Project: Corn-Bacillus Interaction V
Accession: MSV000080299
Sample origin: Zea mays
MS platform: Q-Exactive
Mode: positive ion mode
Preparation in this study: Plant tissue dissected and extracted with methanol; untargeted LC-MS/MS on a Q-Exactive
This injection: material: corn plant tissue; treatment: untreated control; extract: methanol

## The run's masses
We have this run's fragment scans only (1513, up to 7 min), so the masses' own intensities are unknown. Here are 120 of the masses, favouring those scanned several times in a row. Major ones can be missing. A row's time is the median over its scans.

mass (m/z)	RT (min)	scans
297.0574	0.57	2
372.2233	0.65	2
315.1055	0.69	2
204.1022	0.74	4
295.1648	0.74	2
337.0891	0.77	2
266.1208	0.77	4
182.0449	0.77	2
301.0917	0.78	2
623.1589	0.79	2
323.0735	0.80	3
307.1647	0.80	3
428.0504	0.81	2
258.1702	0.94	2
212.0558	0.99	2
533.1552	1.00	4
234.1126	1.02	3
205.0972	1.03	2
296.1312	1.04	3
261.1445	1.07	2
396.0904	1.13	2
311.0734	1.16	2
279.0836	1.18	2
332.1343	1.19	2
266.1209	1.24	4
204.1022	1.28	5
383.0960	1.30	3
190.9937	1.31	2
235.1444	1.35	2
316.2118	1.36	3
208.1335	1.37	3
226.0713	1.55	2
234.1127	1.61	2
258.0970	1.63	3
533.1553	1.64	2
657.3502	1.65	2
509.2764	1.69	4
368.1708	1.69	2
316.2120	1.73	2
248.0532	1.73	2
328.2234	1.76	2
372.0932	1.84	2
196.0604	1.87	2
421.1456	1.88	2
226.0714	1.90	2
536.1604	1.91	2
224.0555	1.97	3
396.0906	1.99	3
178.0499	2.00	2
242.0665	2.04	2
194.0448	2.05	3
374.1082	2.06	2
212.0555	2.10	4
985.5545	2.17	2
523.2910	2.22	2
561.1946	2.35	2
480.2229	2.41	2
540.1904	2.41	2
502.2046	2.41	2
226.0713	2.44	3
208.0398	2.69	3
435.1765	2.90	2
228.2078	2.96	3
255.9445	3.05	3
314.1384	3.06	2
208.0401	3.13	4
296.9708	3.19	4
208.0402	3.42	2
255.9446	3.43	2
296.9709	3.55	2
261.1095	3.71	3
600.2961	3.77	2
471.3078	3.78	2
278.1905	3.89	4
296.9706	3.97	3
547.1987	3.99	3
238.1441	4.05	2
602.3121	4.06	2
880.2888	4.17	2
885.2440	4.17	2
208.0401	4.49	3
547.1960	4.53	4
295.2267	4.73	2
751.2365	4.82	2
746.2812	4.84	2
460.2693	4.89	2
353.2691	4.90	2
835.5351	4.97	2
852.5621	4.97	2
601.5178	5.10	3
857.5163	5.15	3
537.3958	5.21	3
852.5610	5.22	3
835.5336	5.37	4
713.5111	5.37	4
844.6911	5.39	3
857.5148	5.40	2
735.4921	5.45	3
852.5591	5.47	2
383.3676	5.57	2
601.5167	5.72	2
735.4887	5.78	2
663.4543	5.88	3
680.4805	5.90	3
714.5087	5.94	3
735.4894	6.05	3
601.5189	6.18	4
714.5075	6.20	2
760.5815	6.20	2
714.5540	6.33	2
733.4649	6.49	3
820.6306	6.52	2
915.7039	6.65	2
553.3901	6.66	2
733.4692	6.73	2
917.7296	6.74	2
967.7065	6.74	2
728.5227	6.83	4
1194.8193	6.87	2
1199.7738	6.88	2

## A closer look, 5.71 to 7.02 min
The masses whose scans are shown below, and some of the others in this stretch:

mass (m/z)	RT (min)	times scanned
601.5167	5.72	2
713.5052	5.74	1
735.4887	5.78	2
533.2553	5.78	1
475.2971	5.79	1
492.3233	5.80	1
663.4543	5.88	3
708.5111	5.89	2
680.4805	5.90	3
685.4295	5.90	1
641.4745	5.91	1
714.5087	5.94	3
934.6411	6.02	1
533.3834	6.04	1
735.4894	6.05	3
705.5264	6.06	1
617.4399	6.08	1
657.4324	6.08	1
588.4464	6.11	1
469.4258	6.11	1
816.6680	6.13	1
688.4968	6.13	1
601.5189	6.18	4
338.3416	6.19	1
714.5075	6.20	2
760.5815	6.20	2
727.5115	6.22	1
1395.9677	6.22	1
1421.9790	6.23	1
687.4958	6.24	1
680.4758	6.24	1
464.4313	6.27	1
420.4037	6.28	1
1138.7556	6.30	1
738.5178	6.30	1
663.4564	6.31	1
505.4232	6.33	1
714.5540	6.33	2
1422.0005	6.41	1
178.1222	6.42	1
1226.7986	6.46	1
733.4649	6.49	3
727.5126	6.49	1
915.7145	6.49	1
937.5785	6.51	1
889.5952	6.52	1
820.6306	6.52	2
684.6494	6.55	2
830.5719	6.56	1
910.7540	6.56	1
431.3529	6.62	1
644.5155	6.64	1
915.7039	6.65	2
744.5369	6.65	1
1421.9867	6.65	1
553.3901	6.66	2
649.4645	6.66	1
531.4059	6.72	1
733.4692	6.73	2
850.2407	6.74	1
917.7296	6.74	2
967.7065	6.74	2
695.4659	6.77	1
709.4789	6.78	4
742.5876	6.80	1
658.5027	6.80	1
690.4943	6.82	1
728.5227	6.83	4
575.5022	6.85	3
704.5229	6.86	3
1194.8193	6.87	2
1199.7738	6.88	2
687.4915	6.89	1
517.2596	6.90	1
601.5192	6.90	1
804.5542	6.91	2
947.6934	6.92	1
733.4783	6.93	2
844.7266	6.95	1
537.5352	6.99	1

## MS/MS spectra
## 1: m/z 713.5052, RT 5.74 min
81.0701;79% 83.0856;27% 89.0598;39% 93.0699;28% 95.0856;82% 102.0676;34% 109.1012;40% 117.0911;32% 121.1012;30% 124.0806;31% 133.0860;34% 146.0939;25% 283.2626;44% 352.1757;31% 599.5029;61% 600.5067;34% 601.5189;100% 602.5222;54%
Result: Small ions: 121.1012 C9H13+, 109.1012 C8H13+, 95.0856 C7H11+, 93.0699 C7H9+, 89.0598 C4H9O2+, 83.0856 C6H11+, 81.0701 C6H9+. No formula scored well. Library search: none.

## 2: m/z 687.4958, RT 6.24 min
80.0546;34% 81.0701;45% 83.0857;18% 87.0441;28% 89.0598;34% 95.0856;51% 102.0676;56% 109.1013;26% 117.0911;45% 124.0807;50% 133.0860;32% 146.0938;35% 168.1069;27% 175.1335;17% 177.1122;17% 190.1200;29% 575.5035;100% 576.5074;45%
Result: Ion C38H72O8P+, likely [M+H]+ of C38H71O8P; structure open. A better scan would help confirm this. Confidence 0.78.
Peak formulas, by exact mass:
81.0701: C6H9+
83.0857: C6H11+
87.0441: C4H7O2+
95.0856: C7H11+
109.1013: C8H13+
117.0911: C6H13O2+
175.1335: C9H19O3+
575.5035: C37H67O4+ (loss of CH5O4P)
Ranked candidates for C38H71O8P [M+H]+:
CCCCCC=CCC=CCCCCCCCC(=O)OC(COC(=O)CCCCCCCCCCCCCCC)COP(=O)(O)OC, p=0.15
CCCCCCCC=CCCCCCCCC(=O)OCC(COP(=O)(O)OC)OC(=O)CCCCCCCC=CCCCCCCC, p=0.03
something else, p=0.82

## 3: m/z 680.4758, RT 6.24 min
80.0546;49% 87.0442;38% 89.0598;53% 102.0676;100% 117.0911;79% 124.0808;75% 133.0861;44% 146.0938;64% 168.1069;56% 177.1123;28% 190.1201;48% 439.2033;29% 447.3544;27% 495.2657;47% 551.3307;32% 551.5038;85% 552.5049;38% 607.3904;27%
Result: Ion formula probably C42H67NO4P+. Another ion of the same compound would help confirm this.

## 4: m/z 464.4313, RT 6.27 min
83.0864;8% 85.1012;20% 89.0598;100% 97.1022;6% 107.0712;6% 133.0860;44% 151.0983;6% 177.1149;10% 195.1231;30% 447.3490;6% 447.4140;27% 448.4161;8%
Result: [M+NH4]+ of C26H54O5; a weak lead is 2-[2-[2-(2-octadecoxyethoxy)ethoxy]ethoxy]ethanol, CCCCCCCCCCCCCCCCCCOCCOCCOCCOCCO or something close to it. Confidence 0.67.
Peak formulas, by exact mass:
83.0864: C6H11+
85.1012: C6H13+
97.1022: C7H13+
107.0712: C4H11O3+
195.1231: C8H19O5+

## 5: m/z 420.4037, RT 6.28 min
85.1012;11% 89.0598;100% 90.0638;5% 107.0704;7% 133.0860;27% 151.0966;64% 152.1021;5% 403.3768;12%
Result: [M+NH4]+ of C24H50O4; a weak lead is 2-[2-(2-octadecoxyethoxy)ethoxy]ethanol, CCCCCCCCCCCCCCCCCCOCCOCCOCCO or something close to it. A better scan would help confirm this. Confidence 0.50.
Peak formulas, by exact mass:
85.1012: C6H13+
107.0704: C4H11O3+
151.0966: C6H15O4+
403.3768: C24H51O4+ (loss of NH3)
Ranked candidates for C24H50O4 [M+NH4]+:
2-[2-(2-octadecoxyethoxy)ethoxy]ethanol, CCCCCCCCCCCCCCCCCCOCCOCCOCCO, p=0.37
something else, p=0.63

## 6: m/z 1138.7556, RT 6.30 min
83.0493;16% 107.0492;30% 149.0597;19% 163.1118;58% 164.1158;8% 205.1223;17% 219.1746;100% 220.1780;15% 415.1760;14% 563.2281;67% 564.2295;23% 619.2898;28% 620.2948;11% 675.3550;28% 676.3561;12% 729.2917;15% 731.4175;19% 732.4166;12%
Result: Ion formula probably C69H104NO12+. Confidence 0.55.
Peak formulas, by exact mass:
83.0493: C5H7O+
107.0492: C7H7O+
149.0597: C9H9O2+
163.1118: C11H15O+
205.1223: C13H17O2+
219.1746: C15H23O+
415.1760: C23H27O7+
675.3550: C40H51O9+
729.2917: C41H45O12+
731.4175: C44H59O9+
Ranked candidates for C69H100O12 [M+NH4]+:
CC(C)(C)c1cc(CCC(=O)OC(OC(=O)CCc2cc(C(C)(C)C)c(O)c(C(C)(C)C)c2)(OC(=O)CCc2cc(C(C)(C)C)c(O)c(C(C)(C)C)c2)OC(=O)CCc2cc(C(C)(C)C)c(O)c(C(C)(C)C)c2)cc(C(C)(C)C)c1O, p=0.11
CC(C)(C)c1cc(CCC(=O)OCC(COC(=O)CCc2cc(C(C)(C)C)c(O)c(C(C)(C)C)c2)(COC(=O)CCc2cc(C(C)(C)C)c(O)c(C(C)(C)C)c2)COC(=O)CCc2cc(C(C)(C)C)c(O)c(C(C)(C)C)c2)ccc1O, p=0.09
something else, p=0.80

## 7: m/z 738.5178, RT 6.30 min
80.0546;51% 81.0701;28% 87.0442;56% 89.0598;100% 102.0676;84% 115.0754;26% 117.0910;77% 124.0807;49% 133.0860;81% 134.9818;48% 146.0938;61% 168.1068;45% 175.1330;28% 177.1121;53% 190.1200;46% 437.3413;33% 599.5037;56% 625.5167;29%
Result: Small ions: 89.0598 C4H9O2+, 87.0442 C4H7O2+, 81.0701 C6H9+. No formula scored well. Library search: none.

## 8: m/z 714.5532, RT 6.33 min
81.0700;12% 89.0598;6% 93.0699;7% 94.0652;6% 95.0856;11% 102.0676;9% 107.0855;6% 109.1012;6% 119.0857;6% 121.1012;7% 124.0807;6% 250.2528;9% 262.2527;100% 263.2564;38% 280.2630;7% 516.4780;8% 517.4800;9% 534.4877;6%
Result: Tentatively the lipid HexCer 34:2;O3 (C40H75NO9, [M+H]+). Confidence 0.58.
Peak formulas, by exact mass:
81.0700: C6H9+
93.0699: C7H9+
94.0652: C6H8N+
95.0856: C7H11+
107.0855: C8H11+
109.1012: C8H13+
119.0857: C9H11+
121.1012: C9H13+
250.2528: C17H32N+
262.2527: C18H32N+
280.2630: C18H34NO+
516.4780: C34H62NO2+ (loss of C6H14O7)
534.4877: C34H64NO3+ (loss of C6H12O6)

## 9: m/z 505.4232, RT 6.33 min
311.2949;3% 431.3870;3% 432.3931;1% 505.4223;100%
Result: Ion C30H58NaO4+, likely [M+Na]+ of C30H58O4; structure open. Another ion of the same compound would help confirm this. Confidence 0.75.
Peak formulas, by exact mass:
311.2949: C20H39O2+ (loss of C10H19NaO2)
505.4223: precursor

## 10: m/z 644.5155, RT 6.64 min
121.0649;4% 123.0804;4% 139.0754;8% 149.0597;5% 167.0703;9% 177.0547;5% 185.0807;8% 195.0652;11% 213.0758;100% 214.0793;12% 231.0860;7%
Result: Ion C36H70NO8+, likely [M+NH4]+ of C36H66O8; structure open. Confidence 0.78.
Peak formulas, by exact mass:
139.0754: C8H11O2+
149.0597: C9H9O2+
167.0703: C9H11O3+
177.0547: C10H9O3+
185.0807: C9H13O4+
195.0652: C10H11O4+
213.0758: C10H13O5+
231.0860: C10H15O6+

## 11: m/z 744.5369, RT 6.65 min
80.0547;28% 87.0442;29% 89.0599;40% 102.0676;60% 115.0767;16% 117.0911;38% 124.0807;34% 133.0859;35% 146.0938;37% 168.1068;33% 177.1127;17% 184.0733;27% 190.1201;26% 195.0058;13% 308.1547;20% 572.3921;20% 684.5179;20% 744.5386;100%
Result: Mass differences fit C2H4O2 to 684.5179. Small ions: 89.0599 C4H9O2+, 87.0442 C4H7O2+. No formula scored well. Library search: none.

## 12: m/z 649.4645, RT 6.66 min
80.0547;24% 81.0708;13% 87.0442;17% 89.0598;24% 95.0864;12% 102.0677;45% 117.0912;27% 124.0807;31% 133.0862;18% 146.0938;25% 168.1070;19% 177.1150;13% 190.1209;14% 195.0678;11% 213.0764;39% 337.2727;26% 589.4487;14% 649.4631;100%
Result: Ion C36H66NaO8+, likely [M+Na]+ of C36H66O8; structure open. A better scan would help confirm this. Confidence 0.84.
Peak formulas, by exact mass:
81.0708: C6H9+
87.0442: C4H7O2+
95.0864: C7H11+
117.0912: C6H13O2+
213.0764: C10H13O5+
589.4487: C36H61O6+
649.4631: precursor

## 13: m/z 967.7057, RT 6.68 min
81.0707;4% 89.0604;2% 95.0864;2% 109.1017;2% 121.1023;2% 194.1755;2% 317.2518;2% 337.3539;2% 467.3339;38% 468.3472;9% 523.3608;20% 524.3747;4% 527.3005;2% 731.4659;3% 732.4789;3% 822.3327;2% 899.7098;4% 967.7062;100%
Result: Small ions: 121.1023 C9H13+, 109.1017 C8H13+, 95.0864 C7H11+, 89.0604 C4H9O2+, 81.0707 C6H9+. No formula scored well. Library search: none.

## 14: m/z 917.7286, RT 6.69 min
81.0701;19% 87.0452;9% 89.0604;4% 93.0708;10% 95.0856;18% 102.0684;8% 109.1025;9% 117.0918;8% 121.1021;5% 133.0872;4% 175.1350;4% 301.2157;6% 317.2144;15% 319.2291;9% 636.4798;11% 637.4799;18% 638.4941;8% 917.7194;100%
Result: Ion formula probably C57H98NaO7+.
Peak formulas, by exact mass:
81.0701: C6H9+
87.0452: C4H7O2+
93.0708: C7H9+
95.0856: C7H11+
117.0918: C6H13O2+
121.1021: C9H13+
319.2291: C20H31O3+
638.4941: C41H66O5+•
917.7194: precursor

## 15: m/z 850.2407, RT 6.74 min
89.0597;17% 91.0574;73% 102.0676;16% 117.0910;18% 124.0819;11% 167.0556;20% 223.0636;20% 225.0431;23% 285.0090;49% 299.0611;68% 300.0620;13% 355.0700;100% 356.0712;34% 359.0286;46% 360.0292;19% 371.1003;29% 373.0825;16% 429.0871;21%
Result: Reads as siloxane background ion. Confidence 0.95.

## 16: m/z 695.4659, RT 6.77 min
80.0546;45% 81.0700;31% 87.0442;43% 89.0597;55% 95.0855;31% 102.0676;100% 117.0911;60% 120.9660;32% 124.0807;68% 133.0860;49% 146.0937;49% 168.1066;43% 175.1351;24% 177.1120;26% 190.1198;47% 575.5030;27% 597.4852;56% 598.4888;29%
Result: Tentatively the lipid PA 34:2 (C37H69O8P, [M+Na]+). A better scan would help confirm this. Confidence 0.59.
Peak formulas, by exact mass:
81.0700: C6H9+
87.0442: C4H7O2+
95.0855: C7H11+
117.0911: C6H13O2+
575.5030: C35H68NaO4+ (loss of C2HO4P)
597.4852: C37H66NaO4+ (loss of H3PO4)

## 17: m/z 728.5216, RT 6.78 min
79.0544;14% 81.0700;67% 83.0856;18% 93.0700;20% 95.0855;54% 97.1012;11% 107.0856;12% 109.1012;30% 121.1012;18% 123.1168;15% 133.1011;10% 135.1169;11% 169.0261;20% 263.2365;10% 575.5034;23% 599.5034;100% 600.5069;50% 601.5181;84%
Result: Ion formula probably C40H75NO8P+. Confidence 0.79.
Peak formulas, by exact mass:
79.0544: C6H7+
81.0700: C6H9+
83.0856: C6H11+
93.0700: C7H9+
95.0855: C7H11+
97.1012: C7H13+
107.0856: C8H11+
109.1012: C8H13+
121.1012: C9H13+
123.1168: C9H15+
133.1011: C10H13+
135.1169: C10H15+
169.0261: C4H10O5P+
263.2365: C18H31O+
575.5034: C37H67O4+ (loss of C3H8NO4P)
599.5034: C39H67O4+
601.5181: C39H69O4+ (loss of CH6NO4P)

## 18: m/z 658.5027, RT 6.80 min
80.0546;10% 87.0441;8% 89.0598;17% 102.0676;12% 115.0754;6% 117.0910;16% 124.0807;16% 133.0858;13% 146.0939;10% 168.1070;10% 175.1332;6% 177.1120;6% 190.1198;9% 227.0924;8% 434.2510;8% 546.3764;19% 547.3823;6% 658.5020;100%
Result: Small ions: 89.0598 C4H9O2+, 87.0441 C4H7O2+. No formula scored well. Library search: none.

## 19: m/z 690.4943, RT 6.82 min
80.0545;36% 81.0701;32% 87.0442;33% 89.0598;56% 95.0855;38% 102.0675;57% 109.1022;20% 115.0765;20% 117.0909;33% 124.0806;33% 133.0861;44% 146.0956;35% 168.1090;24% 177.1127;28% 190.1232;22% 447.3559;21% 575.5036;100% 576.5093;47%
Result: Small ions: 115.0765 C6H11O2+, 109.1022 C8H13+, 95.0855 C7H11+, 89.0598 C4H9O2+, 87.0442 C4H7O2+, 81.0701 C6H9+. No formula scored well. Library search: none.

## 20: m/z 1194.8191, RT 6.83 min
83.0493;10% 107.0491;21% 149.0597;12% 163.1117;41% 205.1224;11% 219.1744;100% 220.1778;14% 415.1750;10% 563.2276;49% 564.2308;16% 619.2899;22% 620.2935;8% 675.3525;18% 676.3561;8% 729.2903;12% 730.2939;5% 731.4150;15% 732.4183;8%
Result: [M+NH4]+ of C73H108O12, probably Antioxidant 1010, CC(C)(C)c1cc(CCC(=O)OCC(COC(=O)CCc2cc(C(C)(C)C)c(O)c(C(C)(C)C)c2)(COC(=O)CCc2cc(C(C)(C)C)c(O)c(C(C)(C)C)c2)COC(=O)CCc2cc(C(C)(C)C)c(O)c(C(C)(C)C)c2)cc(C(C)(C)C)c1O. Confidence 0.84.
Peak formulas, by exact mass:
83.0493: C5H7O+
107.0491: C7H7O+ hydroxybenzyl
149.0597: C9H9O2+
163.1117: C11H15O+
205.1224: C13H17O2+
219.1744: C15H23O+
415.1750: C23H27O7+
675.3525: C40H51O9+
729.2903: C41H45O12+
731.4150: C44H59O9+
Ranked candidates for C73H108O12 [M+NH4]+:
Antioxidant 1010, CC(C)(C)c1cc(CCC(=O)OCC(COC(=O)CCc2cc(C(C)(C)C)c(O)c(C(C)(C)C)c2)(COC(=O)CCc2cc(C(C)(C)C)c(O)c(C(C)(C)C)c2)COC(=O)CCc2cc(C(C)(C)C)c(O)c(C(C)(C)C)c2)cc(C(C)(C)C)c1O, p=0.84
something else, p=0.16

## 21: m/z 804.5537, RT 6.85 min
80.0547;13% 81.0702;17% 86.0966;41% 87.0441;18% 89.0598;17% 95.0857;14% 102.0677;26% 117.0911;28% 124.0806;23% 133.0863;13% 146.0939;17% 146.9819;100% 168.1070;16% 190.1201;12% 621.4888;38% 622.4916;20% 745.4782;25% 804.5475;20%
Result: Ion formula probably C44H80NNaO8P+. A better scan would help confirm this. Confidence 0.70.
Peak formulas, by exact mass:
81.0702: C6H9+
86.0966: C5H12N+
87.0441: C4H7O2+
95.0857: C7H11+
117.0911: C6H13O2+
146.0939: C8H13NNa+
146.9819: C2H5NaO4P+
190.1201: C10H17NNaO+
622.4916: C35H70NNaO4P+ (loss of C9H10O4)
745.4782: C41H71NaO8P+ (loss of C3H9N)
804.5475: precursor

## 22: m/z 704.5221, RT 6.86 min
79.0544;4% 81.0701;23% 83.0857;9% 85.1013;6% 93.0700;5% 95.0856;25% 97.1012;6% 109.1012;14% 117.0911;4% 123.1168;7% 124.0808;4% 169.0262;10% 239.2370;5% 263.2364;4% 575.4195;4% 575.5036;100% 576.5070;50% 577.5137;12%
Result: Ion C38H75NO8P+, likely [M+NH4]+ of C38H71O8P; structure open. Confidence 0.96. Class: Glycerophospholipids.
Peak formulas, by exact mass:
81.0701: C6H9+
83.0857: C6H11+
85.1013: C6H13+
93.0700: C7H9+
95.0856: C7H11+
97.1012: C7H13+
109.1012: C8H13+
117.0911: C6H13O2+
123.1168: C9H15+
169.0262: C4H10O5P+
239.2370: C16H31O+
263.2364: C18H31O+
575.5036: C37H67O4+

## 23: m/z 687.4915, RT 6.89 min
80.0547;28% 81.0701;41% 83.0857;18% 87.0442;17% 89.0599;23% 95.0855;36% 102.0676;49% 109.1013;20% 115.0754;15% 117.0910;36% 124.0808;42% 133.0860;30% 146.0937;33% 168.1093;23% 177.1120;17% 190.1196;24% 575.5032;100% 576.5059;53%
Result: Ion C38H72O8P+, likely [M+H]+ of C38H71O8P; structure open. A better scan would help confirm this. Confidence 0.72.
Peak formulas, by exact mass:
81.0701: C6H9+
83.0857: C6H11+
87.0442: C4H7O2+
95.0855: C7H11+
109.1013: C8H13+
115.0754: C6H11O2+
117.0910: C6H13O2+
575.5032: C37H67O4+ (loss of CH5O4P)
Ranked candidates for C38H71O8P [M+H]+:
CCCCCC=CCC=CCCCCCCCC(=O)OC(COC(=O)CCCCCCCCCCCCCCC)COP(=O)(O)OC, p=0.15
CCCCCCCC=CCCCCCCCC(=O)OCC(COP(=O)(O)OC)OC(=O)CCCCCCCC=CCCCCCCC, p=0.03
something else, p=0.82

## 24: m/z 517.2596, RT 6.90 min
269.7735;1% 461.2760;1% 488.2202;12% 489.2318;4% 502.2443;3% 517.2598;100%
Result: Ranked ion formulas (unconfirmed): C23H42NaO11+ 0.08. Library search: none.

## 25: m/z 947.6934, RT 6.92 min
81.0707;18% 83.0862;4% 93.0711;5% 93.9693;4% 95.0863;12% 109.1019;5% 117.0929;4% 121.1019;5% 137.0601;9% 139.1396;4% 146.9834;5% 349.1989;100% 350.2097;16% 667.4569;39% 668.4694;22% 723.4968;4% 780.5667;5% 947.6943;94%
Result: Small ions: 95.0863 C7H11+, 81.0707 C6H9+. No formula scored well. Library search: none.

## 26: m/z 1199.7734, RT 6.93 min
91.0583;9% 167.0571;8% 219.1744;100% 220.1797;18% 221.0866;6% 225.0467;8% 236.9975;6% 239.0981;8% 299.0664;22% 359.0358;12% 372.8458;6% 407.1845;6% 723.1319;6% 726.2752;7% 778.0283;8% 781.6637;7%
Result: Comes out with scan 20, and together they fit one molecule, C73H108O12, as [M+NH4]+ there and [M+Na]+ here. [M+Na]+ of C73H108O12, probably Antioxidant 1010, CC(C)(C)c1cc(CCC(=O)OCC(COC(=O)CCc2cc(C(C)(C)C)c(O)c(C(C)(C)C)c2)(COC(=O)CCc2cc(C(C)(C)C)c(O)c(C(C)(C)C)c2)COC(=O)CCc2cc(C(C)(C)C)c(O)c(C(C)(C)C)c2)cc(C(C)(C)C)c1O. A better scan would help confirm this. Confidence 0.89.
Peak formulas, by exact mass:
219.1744: C15H23O+
299.0664: C18H12NaO3+
Ranked candidates for C73H108O12 [M+Na]+:
Antioxidant 1010, CC(C)(C)c1cc(CCC(=O)OCC(COC(=O)CCc2cc(C(C)(C)C)c(O)c(C(C)(C)C)c2)(COC(=O)CCc2cc(C(C)(C)C)c(O)c(C(C)(C)C)c2)COC(=O)CCc2cc(C(C)(C)C)c(O)c(C(C)(C)C)c2)cc(C(C)(C)C)c1O, p=0.89
something else, p=0.11

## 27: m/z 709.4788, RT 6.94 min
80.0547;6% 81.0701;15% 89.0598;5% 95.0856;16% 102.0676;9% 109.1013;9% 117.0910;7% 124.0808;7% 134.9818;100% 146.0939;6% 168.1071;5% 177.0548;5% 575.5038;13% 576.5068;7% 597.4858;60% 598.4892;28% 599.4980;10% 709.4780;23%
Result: Ion C38H71NaO8P+, likely [M+Na]+ of C38H71O8P; structure open. Confidence 0.99.
Peak formulas, by exact mass:
81.0701: C6H9+
95.0856: C7H11+
109.1013: C8H13+
117.0910: C6H13O2+
134.9818: CH5NaO4P+
177.0548: C10H9O3+
599.4980: C37H68NaO4+ (loss of CH3O4P)
709.4780: precursor
Ranked candidates for C38H71O8P [M+Na]+:
CCCCCC=CCC=CCCCCCCCC(=O)OC(COC(=O)CCCCCCCCCCCCCCC)COP(=O)(O)OC, p=0.21
CCCC=CCC=CCCCCCCCC(=O)OC(COC(=O)CCCCCCCCCCCCCCCCC)COP(=O)(O)OC, p=0.04
CCCCCC=CCC=CCCCCCCCCCC(=O)OC(COC(=O)CCCCCCCCCCCCC)COP(=O)(O)OC, p=0.03
CCCCCCC=CCC=CCCCCCCCC(=O)OC(COC(=O)CCCCCCCCCCCCCC)COP(=O)(O)OC, p=0.03
something else, p=0.69

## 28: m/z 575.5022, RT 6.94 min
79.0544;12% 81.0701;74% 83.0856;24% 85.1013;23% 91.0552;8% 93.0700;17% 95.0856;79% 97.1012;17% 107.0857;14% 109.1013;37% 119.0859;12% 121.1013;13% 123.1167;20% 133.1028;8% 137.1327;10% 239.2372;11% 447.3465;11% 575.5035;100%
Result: Ranked ion formulas (unconfirmed): C37H67O4+ 0.53. Assuming C37H67O4+: assigned product ions: 447.3465 C28H47O4+, 239.2372 C16H31O+, 137.1327 C10H17+, 123.1167 C9H15+, 121.1013 C9H13+, 119.0859 C9H11+, 109.1013 C8H13+, 107.0857 C8H11+, 97.1012 C7H13+, 95.0856 C7H11+, 93.0700 C7H9+, 91.0552 C7H7+, 85.1013 C6H13+, 83.0856 C6H11+, 81.0701 C6H9+, 79.0544 C6H7+. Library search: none.

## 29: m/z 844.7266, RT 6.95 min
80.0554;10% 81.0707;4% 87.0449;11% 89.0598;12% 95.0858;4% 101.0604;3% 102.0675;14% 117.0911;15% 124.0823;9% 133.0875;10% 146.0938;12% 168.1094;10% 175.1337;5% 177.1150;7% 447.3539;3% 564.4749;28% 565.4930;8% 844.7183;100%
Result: Small ions: 101.0604 C5H9O2+, 95.0858 C7H11+, 89.0598 C4H9O2+, 87.0449 C4H7O2+, 81.0707 C6H9+. No formula scored well. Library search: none.

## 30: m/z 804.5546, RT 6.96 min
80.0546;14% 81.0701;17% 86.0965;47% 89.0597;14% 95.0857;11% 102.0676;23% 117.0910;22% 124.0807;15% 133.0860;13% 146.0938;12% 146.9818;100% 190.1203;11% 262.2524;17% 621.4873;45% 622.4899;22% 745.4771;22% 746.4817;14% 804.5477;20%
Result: Tentatively the lipid PC 36:4 (C44H80NO8P, [M+Na]+). A better scan would help confirm this. Confidence 0.54.
Peak formulas, by exact mass:
81.0701: C6H9+
86.0965: C5H12N+
95.0857: C7H11+
117.0910: C6H13O2+
146.0938: C8H13NNa+
146.9818: C2H5NaO4P+
190.1203: C10H17NNaO+
745.4771: C41H71NaO8P+ (loss of C3H9N)
746.4817: C41H72NaO8P+•
804.5477: precursor

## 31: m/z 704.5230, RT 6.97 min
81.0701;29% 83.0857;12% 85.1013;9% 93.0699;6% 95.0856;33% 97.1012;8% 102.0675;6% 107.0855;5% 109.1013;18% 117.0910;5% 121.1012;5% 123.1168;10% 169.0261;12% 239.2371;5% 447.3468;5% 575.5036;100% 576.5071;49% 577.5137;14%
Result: Ion C38H75NO8P+, likely [M+NH4]+ of C38H71O8P; structure open. Confidence 0.96. Class: Glycerophospholipids.
Peak formulas, by exact mass:
81.0701: C6H9+
83.0857: C6H11+
85.1013: C6H13+
93.0699: C7H9+
95.0856: C7H11+
97.1012: C7H13+
107.0855: C8H11+
109.1013: C8H13+
117.0910: C6H13O2+
121.1012: C9H13+
123.1168: C9H15+
169.0261: C4H10O5P+
239.2371: C16H31O+
575.5036: C37H67O4+

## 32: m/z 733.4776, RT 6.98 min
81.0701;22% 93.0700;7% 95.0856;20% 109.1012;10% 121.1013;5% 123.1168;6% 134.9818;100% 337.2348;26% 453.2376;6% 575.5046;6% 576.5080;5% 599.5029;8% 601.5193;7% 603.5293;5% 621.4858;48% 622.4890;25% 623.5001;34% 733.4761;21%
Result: [M+Na]+ of C40H71O8P; a weak lead is CCCCCC=CCC=CCCCCCCCC(=O)OCC(COP(=O)(O)OC)OC(=O)CCCCCCCC=CCC=CCCCCC or something close to it. A better scan would help confirm this. Confidence 0.58.
Peak formulas, by exact mass:
81.0701: C6H9+
93.0700: C7H9+
95.0856: C7H11+
109.1012: C8H13+
121.1013: C9H13+
123.1168: C9H15+
134.9818: CH5NaO4P+
337.2348: C18H34NaO4+
623.5001: C39H68NaO4+ (loss of CH3O4P)
733.4761: precursor

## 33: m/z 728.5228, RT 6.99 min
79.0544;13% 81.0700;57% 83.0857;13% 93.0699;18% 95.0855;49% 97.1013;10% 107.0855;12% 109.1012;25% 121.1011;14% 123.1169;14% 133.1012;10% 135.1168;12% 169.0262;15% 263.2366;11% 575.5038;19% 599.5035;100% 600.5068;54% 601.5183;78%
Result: Ion formula probably C40H75NO8P+. Confidence 0.79.
Peak formulas, by exact mass:
79.0544: C6H7+
81.0700: C6H9+
83.0857: C6H11+
93.0699: C7H9+
95.0855: C7H11+
97.1013: C7H13+
107.0855: C8H11+
109.1012: C8H13+
121.1011: C9H13+
123.1169: C9H15+
133.1012: C10H13+
135.1168: C10H15+
169.0262: C4H10O5P+
263.2366: C18H31O+
575.5038: C37H67O4+ (loss of C3H8NO4P)
599.5035: C39H67O4+
601.5183: C39H69O4+ (loss of CH6NO4P)

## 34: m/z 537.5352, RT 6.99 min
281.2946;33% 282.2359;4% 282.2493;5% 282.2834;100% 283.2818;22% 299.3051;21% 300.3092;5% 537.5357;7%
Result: Ion formula C34H69N2O2+; adduct and structure open. A better scan would help confirm this. Some main peaks are unassigned, so the spectrum may be mixed.

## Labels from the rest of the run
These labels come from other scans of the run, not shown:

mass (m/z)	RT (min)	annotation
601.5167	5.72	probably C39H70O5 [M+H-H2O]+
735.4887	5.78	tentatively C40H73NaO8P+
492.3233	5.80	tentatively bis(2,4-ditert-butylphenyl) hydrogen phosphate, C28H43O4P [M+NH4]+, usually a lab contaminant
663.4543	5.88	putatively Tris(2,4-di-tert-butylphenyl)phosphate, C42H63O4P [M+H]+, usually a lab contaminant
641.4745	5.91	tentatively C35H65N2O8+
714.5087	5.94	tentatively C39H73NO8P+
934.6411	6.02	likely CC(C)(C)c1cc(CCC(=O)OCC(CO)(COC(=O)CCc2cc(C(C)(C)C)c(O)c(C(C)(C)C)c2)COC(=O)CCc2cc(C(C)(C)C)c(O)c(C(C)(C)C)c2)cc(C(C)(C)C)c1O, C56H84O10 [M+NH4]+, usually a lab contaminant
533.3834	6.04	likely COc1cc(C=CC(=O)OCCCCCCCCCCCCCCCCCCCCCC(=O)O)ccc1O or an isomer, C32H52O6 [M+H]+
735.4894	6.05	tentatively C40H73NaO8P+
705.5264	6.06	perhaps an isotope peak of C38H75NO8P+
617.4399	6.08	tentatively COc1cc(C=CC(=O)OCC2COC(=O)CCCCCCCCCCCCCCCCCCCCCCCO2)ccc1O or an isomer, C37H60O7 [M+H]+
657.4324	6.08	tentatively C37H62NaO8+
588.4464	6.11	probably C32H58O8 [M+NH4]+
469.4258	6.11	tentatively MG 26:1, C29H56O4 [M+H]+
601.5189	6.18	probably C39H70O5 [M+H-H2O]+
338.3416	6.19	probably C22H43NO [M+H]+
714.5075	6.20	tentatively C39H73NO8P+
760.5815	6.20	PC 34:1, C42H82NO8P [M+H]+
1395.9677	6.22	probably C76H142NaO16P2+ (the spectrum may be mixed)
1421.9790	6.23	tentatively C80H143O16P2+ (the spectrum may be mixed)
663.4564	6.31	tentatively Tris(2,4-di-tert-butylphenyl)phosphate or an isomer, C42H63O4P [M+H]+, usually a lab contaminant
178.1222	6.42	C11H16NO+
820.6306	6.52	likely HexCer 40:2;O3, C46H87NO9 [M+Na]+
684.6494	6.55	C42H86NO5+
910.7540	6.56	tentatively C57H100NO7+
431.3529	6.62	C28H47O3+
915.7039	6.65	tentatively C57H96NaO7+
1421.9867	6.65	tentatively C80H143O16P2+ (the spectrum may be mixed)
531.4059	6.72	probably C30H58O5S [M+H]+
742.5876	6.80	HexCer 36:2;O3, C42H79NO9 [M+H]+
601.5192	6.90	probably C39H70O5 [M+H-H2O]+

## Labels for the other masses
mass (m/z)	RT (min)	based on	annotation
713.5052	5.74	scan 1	unassigned
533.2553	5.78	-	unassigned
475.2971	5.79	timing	probably [M+H]+ of the molecule that gives 492.3233 (C28H43O4P), usually a lab contaminant
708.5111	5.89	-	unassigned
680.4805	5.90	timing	probably [M+NH4]+ of the molecule that gives 663.4543 (putatively Tris(2,4-di-tert-butylphenyl)phosphate), usually a lab contaminant
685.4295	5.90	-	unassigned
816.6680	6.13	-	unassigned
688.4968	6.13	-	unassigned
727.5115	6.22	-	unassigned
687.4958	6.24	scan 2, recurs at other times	probably C38H71O8P [M+H]+ (perhaps background, or a peak's tail)
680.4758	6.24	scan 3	tentatively C42H67NO4P+
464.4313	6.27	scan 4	tentatively 2-[2-[2-(2-octadecoxyethoxy)ethoxy]ethoxy]ethanol or an isomer, C26H54O5 [M+NH4]+, usually a lab contaminant
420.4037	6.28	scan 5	tentatively 2-[2-(2-octadecoxyethoxy)ethoxy]ethanol or an isomer, C24H50O4 [M+NH4]+, usually a lab contaminant
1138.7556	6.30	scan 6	tentatively C69H104NO12+
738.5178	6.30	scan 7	unassigned
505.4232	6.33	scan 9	probably C30H58O4 [M+Na]+
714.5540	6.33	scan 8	tentatively HexCer 34:2;O3, C40H75NO9 [M+H]+
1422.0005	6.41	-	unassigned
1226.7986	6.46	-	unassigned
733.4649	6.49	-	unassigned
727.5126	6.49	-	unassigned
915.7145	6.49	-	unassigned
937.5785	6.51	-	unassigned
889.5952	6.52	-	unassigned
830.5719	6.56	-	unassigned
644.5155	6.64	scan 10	probably C36H66O8 [M+NH4]+
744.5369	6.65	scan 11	unassigned
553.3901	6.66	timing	probably [M+Na]+ of the molecule that gives 531.4059 (C30H58O5S)
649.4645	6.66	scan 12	probably C36H66O8 [M+Na]+
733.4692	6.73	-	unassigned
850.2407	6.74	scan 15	probably a siloxane background ion
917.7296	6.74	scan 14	tentatively C57H98NaO7+
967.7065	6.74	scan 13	unassigned
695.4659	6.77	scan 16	tentatively PA 34:2, C37H69O8P [M+Na]+
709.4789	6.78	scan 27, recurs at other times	probably C38H71O8P [M+Na]+ (perhaps background, or a peak's tail)
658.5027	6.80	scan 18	unassigned
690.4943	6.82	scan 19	unassigned
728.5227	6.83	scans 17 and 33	tentatively C40H75NO8P+
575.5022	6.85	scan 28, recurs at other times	unassigned (perhaps background, or a peak's tail)
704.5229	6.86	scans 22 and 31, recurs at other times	probably C38H71O8P [M+NH4]+ (perhaps background, or a peak's tail)
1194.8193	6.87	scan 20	likely Antioxidant 1010, C73H108O12 [M+NH4]+, usually a lab contaminant
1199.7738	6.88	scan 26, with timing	probably [M+Na]+ of the molecule that gives 1194.8193 (likely Antioxidant 1010), usually a lab contaminant
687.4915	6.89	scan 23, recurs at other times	probably C38H71O8P [M+H]+ (perhaps background, or a peak's tail)
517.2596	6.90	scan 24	unassigned
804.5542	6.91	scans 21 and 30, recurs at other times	tentatively PC 36:4, C44H80NO8P [M+Na]+ (perhaps background, or a peak's tail)
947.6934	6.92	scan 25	unassigned
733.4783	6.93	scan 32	tentatively CCCCCC=CCC=CCCCCCCCC(=O)OCC(COP(=O)(O)OC)OC(=O)CCCCCCCC=CCC=CCCCCC or an isomer, C40H71O8P [M+Na]+
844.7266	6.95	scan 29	unassigned
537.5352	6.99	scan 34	probably C34H69N2O2+ (the spectrum may be mixed)

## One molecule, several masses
- At 5.80 min, 2 masses probably come from one molecule, tentatively bis(2,4-ditert-butylphenyl) hydrogen phosphate (C28H43O4P), usually a lab contaminant: 492.3233 [M+NH4]+ and 475.2971 [M+H]+.
- At 5.88 min, 2 masses probably come from one molecule, putatively Tris(2,4-di-tert-butylphenyl)phosphate (C42H63O4P), usually a lab contaminant: 663.4543 [M+H]+ and 680.4805 [M+NH4]+.
- At 6.72 min, 2 masses probably come from one molecule, C30H58O5S: 531.4059 [M+H]+ and 553.3901 [M+Na]+.
- At 6.87 min, 2 masses probably come from one molecule, likely Antioxidant 1010 (C73H108O12), usually a lab contaminant: 1194.8193 [M+NH4]+ and 1199.7738 [M+Na]+.